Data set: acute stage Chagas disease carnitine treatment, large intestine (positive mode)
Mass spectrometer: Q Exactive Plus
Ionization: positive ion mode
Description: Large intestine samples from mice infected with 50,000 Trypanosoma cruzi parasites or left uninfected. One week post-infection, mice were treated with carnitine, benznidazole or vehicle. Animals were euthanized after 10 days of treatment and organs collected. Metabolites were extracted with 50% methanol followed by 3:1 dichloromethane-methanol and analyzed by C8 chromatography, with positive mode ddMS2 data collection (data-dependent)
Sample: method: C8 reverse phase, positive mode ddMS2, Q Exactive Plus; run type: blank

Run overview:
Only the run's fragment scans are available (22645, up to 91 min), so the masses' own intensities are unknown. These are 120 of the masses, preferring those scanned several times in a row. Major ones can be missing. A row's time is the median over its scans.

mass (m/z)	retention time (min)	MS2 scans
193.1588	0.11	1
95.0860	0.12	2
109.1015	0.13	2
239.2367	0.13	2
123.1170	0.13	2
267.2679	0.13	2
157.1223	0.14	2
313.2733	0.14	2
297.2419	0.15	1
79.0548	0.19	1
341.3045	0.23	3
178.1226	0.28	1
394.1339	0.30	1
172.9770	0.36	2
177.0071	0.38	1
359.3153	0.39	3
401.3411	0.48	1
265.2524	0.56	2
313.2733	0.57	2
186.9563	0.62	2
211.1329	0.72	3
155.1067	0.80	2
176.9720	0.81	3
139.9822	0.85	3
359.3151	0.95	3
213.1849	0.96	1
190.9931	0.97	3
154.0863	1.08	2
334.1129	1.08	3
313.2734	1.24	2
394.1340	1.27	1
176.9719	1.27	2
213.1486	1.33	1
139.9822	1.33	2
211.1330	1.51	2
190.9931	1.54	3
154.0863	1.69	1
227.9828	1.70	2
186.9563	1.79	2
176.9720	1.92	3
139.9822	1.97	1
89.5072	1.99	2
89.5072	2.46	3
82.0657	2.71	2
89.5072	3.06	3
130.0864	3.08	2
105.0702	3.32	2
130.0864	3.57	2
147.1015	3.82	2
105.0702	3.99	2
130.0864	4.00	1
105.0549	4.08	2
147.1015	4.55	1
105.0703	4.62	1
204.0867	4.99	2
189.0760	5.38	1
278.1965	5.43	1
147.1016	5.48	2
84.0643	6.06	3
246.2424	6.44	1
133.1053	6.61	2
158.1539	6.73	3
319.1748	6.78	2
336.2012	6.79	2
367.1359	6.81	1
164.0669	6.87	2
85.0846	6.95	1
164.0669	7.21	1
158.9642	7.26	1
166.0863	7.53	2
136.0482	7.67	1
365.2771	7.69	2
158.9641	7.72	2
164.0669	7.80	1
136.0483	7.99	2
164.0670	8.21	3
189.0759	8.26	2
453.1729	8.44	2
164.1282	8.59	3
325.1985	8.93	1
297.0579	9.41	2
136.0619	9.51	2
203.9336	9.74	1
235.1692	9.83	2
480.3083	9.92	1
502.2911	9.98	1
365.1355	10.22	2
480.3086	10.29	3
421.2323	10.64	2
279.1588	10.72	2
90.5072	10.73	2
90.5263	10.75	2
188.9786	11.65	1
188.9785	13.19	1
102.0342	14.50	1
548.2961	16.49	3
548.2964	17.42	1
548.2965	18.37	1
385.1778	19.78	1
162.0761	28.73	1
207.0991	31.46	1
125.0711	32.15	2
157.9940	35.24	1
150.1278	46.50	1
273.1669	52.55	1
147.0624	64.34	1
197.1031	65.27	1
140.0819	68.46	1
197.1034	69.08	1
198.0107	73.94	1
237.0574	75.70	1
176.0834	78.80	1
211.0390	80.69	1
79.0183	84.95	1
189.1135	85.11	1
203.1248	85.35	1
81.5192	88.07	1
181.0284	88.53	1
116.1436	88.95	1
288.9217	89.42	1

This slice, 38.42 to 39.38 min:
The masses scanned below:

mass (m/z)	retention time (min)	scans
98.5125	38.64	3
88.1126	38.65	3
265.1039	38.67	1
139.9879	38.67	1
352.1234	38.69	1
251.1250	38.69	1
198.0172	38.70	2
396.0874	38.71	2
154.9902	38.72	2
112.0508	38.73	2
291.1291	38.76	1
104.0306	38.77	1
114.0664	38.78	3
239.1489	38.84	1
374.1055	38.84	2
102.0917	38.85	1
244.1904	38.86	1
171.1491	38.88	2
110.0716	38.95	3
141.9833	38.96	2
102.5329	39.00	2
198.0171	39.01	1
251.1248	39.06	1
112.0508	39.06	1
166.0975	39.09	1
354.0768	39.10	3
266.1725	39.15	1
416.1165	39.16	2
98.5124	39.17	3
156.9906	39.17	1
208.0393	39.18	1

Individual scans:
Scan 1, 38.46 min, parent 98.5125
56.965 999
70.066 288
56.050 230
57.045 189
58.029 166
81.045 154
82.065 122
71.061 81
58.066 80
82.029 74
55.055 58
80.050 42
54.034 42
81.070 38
Unknown.

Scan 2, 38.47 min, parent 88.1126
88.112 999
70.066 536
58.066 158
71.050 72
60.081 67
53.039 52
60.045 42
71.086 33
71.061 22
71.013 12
C5H14N+; most likely C5H13N as [M+H]+. No structure assigned.

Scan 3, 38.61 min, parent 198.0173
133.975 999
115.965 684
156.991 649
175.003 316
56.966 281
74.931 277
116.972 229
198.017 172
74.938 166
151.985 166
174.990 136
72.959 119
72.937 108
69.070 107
Reads as inorganic or metal-containing ion. (p = 0.80)

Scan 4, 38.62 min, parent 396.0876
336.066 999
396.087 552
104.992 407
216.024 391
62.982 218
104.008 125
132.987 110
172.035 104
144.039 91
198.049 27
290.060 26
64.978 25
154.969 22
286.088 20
Losses from the precursor: C2H4O2 to 336.066, C6H12O6 to 216.024.

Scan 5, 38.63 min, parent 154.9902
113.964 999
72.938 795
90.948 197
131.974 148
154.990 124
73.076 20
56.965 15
Reads as inorganic or metal-containing ion. (p = 0.80)

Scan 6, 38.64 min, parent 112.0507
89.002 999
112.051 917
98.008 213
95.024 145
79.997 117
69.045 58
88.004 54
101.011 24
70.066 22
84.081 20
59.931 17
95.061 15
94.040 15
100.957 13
Best ion formula, uncertain: C4H6N3O+. Some main peaks are unassigned, so the spectrum may be mixed.

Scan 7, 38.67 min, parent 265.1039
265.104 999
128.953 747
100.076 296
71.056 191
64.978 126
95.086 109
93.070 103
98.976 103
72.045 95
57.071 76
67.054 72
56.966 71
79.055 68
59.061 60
Low-mass fragments fit 100.076 C5H10NO+, 95.086 C7H11+, 93.070 C7H9+, 79.055 C6H7+, 72.045 C3H6NO+, 67.054 C5H7+.

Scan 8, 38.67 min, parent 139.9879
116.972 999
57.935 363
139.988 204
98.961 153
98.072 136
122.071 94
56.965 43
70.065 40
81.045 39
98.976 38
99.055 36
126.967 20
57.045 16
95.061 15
Not annotated.

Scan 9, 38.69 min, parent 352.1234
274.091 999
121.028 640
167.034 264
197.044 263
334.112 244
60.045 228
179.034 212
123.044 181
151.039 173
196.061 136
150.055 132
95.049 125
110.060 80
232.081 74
C13H22NO10+; most likely C13H21NO10 as [M+H]+. No structure assigned. (p = 0.94). Likely class: Organooxygen compounds.
Assigned peaks:
- m/z 60.045 C2H6NO+
- m/z 95.049 C6H7O+
- m/z 110.060 C6H8NO+
- m/z 121.028 C7H5O2+
- m/z 123.044 C7H7O2+
- m/z 150.055 C8H8NO2+
- m/z 151.039 C8H7O3+
- m/z 167.034 C8H7O4+
- m/z 179.034 C9H7O4+
- m/z 232.081 C9H14NO6+
Structure candidates for C13H21NO10 [M+H]+, most likely first:
- N-Acetyl-9-O-acetylneuraminic acid, CC(=O)NC1C(O)CC(O)(C(=O)O)OC1C(O)C(O)COC(C)=O (28%)
- CC(=O)NC1C(OC(C)=O)CC(O)(C(=O)O)OC1C(O)C(O)CO (12%)
- 7-O-Acetyl-N-acetylneuraminic acid, CC(=O)NC1C(O)CC(O)(C(=O)O)OC1C(OC(C)=O)C(O)CO (7%)
- CC(=O)NC1C(O)CC(OC(C)=O)(C(=O)O)OC1C(O)C(O)CO (4%)
- CC(=O)N(C(C)=O)C1C(O)CC(O)(C(=O)O)OC1C(O)C(O)CO (3%)
- something else (46%)

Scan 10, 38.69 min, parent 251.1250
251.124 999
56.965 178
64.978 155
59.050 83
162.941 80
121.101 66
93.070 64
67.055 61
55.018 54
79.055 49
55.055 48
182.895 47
Ion formula C12H20NaO4+; adduct and structure open. A better scan would help confirm this.

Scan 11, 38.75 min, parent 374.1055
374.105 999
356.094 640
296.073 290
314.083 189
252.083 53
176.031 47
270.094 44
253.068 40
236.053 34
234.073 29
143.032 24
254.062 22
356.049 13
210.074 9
C13H21NNaO10+; most likely C13H21NO10 as [M+Na]+. No structure assigned.

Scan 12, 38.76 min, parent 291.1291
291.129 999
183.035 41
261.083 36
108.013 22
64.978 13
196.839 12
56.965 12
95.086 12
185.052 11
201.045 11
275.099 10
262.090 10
Likely Ethyltriphenylphosphonium, CC[P+](c1ccccc1)(c1ccccc1)c1ccccc1 (C20H20P, [M]+). (p = 0.86). Likely class: Benzene and substituted derivatives.
Assigned peaks:
- m/z 108.013 C6H5P+•
- m/z 183.035 C12H8P+
- m/z 185.052 C12H10P+
- m/z 261.083 C18H14P+ (C2H6 lost)
- m/z 262.090 C18H15P+•
- m/z 275.099 C19H16P+ (CH4 lost)
- m/z 291.129 C20H20P+ (precursor)
Structure candidates for C20H20P [M]+, most likely first:
- Ethyltriphenylphosphonium, CC[P+](c1ccccc1)(c1ccccc1)c1ccccc1 (86%)
- something else (14%)

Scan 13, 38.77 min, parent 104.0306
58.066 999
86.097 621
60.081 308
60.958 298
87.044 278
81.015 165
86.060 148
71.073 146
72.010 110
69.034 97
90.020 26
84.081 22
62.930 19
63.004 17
Unassigned.

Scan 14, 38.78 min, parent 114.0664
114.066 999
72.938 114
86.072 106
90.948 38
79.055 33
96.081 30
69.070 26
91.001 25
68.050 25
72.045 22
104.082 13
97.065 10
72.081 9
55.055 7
Ion formula C4H8N3O+; adduct and structure open.

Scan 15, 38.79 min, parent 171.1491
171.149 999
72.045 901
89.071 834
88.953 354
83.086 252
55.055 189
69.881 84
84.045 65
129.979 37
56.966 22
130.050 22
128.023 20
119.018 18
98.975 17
Tentatively 3-Cyclohexyl-1,1-dimethylurea, CN(C)C(=O)NC1CCCCC1 (C9H18N2O, [M+H]+). (p = 0.56).
Assigned peaks:
- m/z 55.055 C4H7+
- m/z 72.045 C3H6NO+ (C6H13N lost)
- m/z 83.086 C6H11+ (C3H8N2O lost)
- m/z 84.045 C4H6NO+ (C5H13N lost)
- m/z 89.071 C3H9N2O+ (C6H10 lost)
- m/z 171.149 C9H19N2O+ (precursor)
Structure candidates for C9H18N2O [M+H]+, most likely first:
- 3-Cyclohexyl-1,1-dimethylurea, CN(C)C(=O)NC1CCCCC1 (56%)
- something else (44%)

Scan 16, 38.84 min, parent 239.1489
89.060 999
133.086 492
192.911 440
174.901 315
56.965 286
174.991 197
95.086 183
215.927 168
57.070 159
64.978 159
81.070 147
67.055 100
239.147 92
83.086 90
Tentatively pentaethylene glycol, OCCOCCOCCOCCOCCO (C10H22O6, [M+H]+). (p = 0.62).
Assigned peaks:
- m/z 57.070 C4H9+
- m/z 67.055 C5H7+
- m/z 81.070 C6H9+
- m/z 83.086 C6H11+
- m/z 89.060 C4H9O2+
- m/z 95.086 C7H11+
- m/z 133.086 C6H13O3+
- m/z 239.147 C10H23O6+ (precursor)
Structure candidates for C10H22O6 [M+H]+, most likely first:
- pentaethylene glycol, OCCOCCOCCOCCOCCO (62%)
- something else (38%)

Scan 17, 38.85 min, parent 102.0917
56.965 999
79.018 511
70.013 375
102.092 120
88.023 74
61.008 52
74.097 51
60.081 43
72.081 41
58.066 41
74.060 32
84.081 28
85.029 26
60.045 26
Low-mass fragments fit 74.097 C4H12N+.

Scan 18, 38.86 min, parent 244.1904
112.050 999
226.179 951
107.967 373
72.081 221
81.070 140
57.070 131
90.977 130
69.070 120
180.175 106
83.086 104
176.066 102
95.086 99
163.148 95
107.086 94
Ion formula C13H26NO3+; adduct and structure open. (p = 1.00).
Assigned peaks:
- m/z 57.070 C4H9+
- m/z 69.070 C5H9+
- m/z 72.081 C4H10N+
- m/z 81.070 C6H9+
- m/z 83.086 C6H11+
- m/z 95.086 C7H11+
- m/z 107.086 C8H11+
- m/z 163.148 C12H19+
- m/z 180.175 C12H22N+ (CH2O2 + H2O lost)
- m/z 226.179 C13H24NO2+ (H2O lost)

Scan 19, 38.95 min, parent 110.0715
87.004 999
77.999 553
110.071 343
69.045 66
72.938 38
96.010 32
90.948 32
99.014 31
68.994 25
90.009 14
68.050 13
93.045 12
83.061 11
C5H8N3+; most likely C5H7N3 as [M+H]+. No structure assigned. Some main peaks are unassigned, so the spectrum may be mixed.

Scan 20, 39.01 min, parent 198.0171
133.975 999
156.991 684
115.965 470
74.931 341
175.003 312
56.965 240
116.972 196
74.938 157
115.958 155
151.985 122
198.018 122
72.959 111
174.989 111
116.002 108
Reads as inorganic or metal-containing ion. (p = 0.80)

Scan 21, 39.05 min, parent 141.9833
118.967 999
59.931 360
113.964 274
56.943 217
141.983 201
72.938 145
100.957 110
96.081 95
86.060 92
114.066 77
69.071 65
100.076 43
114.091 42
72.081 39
Unknown.

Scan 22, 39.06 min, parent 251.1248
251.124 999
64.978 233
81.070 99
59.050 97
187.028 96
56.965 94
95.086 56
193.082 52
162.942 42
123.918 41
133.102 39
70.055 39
Low-mass fragments fit 95.086 C7H11+, 81.070 C6H9+.

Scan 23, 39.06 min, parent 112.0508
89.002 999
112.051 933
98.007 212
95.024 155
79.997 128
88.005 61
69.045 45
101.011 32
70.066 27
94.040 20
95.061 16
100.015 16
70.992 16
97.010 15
Best ion formula, uncertain: C4H6N3O+. Some main peaks are unassigned, so the spectrum may be mixed.

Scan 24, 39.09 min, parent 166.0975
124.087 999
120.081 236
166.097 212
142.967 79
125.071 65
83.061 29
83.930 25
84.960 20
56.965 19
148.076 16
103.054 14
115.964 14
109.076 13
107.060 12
C8H12N3O+; most likely C8H11N3O as [M+H]+. No structure assigned. (p = 0.87). Likely class: Organonitrogen compounds.
Assigned peaks:
- m/z 124.087 C6H10N3+ (C2H2O lost)
- m/z 125.071 C6H9N2O+ (C2H3N lost)
- m/z 166.097 C8H12N3O+ (precursor)

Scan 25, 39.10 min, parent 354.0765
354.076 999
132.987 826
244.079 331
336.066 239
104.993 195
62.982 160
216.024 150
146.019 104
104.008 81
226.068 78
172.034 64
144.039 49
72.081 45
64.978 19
Losses from the precursor: H2O to 336.066. Low-mass fragments fit 72.081 C4H10N+.

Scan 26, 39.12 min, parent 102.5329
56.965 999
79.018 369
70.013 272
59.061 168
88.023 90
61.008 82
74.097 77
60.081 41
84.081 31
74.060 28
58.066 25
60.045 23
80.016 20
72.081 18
No annotation.

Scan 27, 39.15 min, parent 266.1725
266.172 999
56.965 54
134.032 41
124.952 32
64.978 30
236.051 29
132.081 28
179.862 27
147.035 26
Ion formula C13H25NNaO3+; adduct and structure open. Another ion of the same compound would help confirm this.

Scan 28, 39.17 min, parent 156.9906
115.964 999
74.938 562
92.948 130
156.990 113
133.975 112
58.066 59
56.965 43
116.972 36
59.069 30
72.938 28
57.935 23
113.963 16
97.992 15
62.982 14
Reads as inorganic or metal-containing ion. (p = 0.80)

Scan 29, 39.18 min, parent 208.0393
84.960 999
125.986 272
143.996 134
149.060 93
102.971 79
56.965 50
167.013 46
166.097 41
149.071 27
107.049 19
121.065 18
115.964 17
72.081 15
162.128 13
Reads as inorganic or metal-containing ion. (p = 0.80)

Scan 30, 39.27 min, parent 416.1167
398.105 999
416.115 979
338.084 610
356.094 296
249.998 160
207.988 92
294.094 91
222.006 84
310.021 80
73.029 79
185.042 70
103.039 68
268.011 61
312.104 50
C15H23NNaO11+; most likely C15H23NO11 as [M+Na]+. No structure assigned. (p = 0.73).
Assigned peaks:
- m/z 73.029 C3H5O2+
- m/z 103.039 C4H7O3+
- m/z 185.042 C6H10NaO5+
- m/z 294.094 C12H17NNaO6+
- m/z 338.084 C13H17NNaO8+ (C2H6O3 lost)
- m/z 356.094 C13H19NNaO9+ (C2H4O2 lost)
- m/z 398.105 C15H21NNaO10+ (H2O lost)
- m/z 416.115 C15H23NNaO11+ (precursor)
Structure candidates for C15H23NO11 [M+Na]+, most likely first:
- CC(=O)NC1C(O)CC(O)(C(=O)O)OC1C(OC(C)=O)C(O)COC(C)=O (13%)
- CC(=O)NC1C(O)CC(O)(C(=O)O)OC1C(O)C(COC(C)=O)OC(C)=O (8%)
- CC(=O)NC(C(O)CC(=O)C(=O)O)C(O)C(OC(C)=O)C(O)COC(C)=O (4%)
- CC(=O)NC1C(OC(C)=O)CC(O)(C(=O)O)OC1C(O)C(O)COC(C)=O (in silico) (3%)
- something else (72%)

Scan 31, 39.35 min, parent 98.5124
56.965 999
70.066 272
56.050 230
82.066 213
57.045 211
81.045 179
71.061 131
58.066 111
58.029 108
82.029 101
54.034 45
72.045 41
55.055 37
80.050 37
Not annotated.

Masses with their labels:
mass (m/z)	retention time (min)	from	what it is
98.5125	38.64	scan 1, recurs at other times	not assigned (perhaps background, or a peak's tail)
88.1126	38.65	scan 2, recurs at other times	probably C5H13N [M+H]+ (perhaps background, or a peak's tail)
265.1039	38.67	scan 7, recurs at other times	not assigned (perhaps background, or a peak's tail)
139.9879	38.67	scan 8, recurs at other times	not assigned (perhaps background, or a peak's tail)
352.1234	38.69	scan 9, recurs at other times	probably C13H21NO10 [M+H]+ (perhaps background, or a peak's tail)
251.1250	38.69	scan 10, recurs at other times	probably C12H20NaO4+ (perhaps background, or a peak's tail)
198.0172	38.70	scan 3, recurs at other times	probably an inorganic or metal-containing ion (perhaps background, or a peak's tail)
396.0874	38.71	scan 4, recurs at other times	not assigned (perhaps background, or a peak's tail)
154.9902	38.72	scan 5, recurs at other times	probably an inorganic or metal-containing ion (perhaps background, or a peak's tail)
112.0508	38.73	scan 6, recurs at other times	tentatively C4H6N3O+ (the spectrum may be mixed) (perhaps background, or a peak's tail)
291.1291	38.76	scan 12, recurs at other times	likely Ethyltriphenylphosphonium, C20H20P [M]+, usually a lab contaminant (perhaps background, or a peak's tail)
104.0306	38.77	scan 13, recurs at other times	not assigned (perhaps background, or a peak's tail)
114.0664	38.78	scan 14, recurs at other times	probably C4H8N3O+ (perhaps background, or a peak's tail)
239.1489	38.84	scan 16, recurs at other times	tentatively pentaethylene glycol, C10H22O6 [M+H]+, usually a lab contaminant (perhaps background, or a peak's tail)
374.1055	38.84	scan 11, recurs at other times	probably C13H21NO10 [M+Na]+ (perhaps background, or a peak's tail)
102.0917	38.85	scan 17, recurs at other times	not assigned (perhaps background, or a peak's tail)
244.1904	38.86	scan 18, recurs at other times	C13H26NO3+ (perhaps background, or a peak's tail)
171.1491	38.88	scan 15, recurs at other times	tentatively 3-Cyclohexyl-1,1-dimethylurea, C9H18N2O [M+H]+ (perhaps background, or a peak's tail)
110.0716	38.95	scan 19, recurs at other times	probably C5H7N3 [M+H]+ (the spectrum may be mixed) (perhaps background, or a peak's tail)
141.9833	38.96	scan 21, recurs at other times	not assigned (perhaps background, or a peak's tail)
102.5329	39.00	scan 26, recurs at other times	not assigned (perhaps background, or a peak's tail)
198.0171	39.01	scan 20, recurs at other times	probably an inorganic or metal-containing ion (perhaps background, or a peak's tail)
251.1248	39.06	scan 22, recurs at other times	not assigned (perhaps background, or a peak's tail)
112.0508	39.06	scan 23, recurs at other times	tentatively C4H6N3O+ (the spectrum may be mixed) (perhaps background, or a peak's tail)
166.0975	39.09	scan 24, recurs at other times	probably C8H11N3O [M+H]+ (perhaps background, or a peak's tail)
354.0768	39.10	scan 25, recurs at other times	not assigned (perhaps background, or a peak's tail)
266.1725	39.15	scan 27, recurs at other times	probably C13H25NNaO3+ (perhaps background, or a peak's tail)
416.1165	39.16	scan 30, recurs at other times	probably C15H23NO11 [M+Na]+ (perhaps background, or a peak's tail)
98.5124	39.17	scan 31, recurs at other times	not assigned (perhaps background, or a peak's tail)
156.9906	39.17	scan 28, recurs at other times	probably an inorganic or metal-containing ion (perhaps background, or a peak's tail)
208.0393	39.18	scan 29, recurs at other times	probably an inorganic or metal-containing ion (perhaps background, or a peak's tail)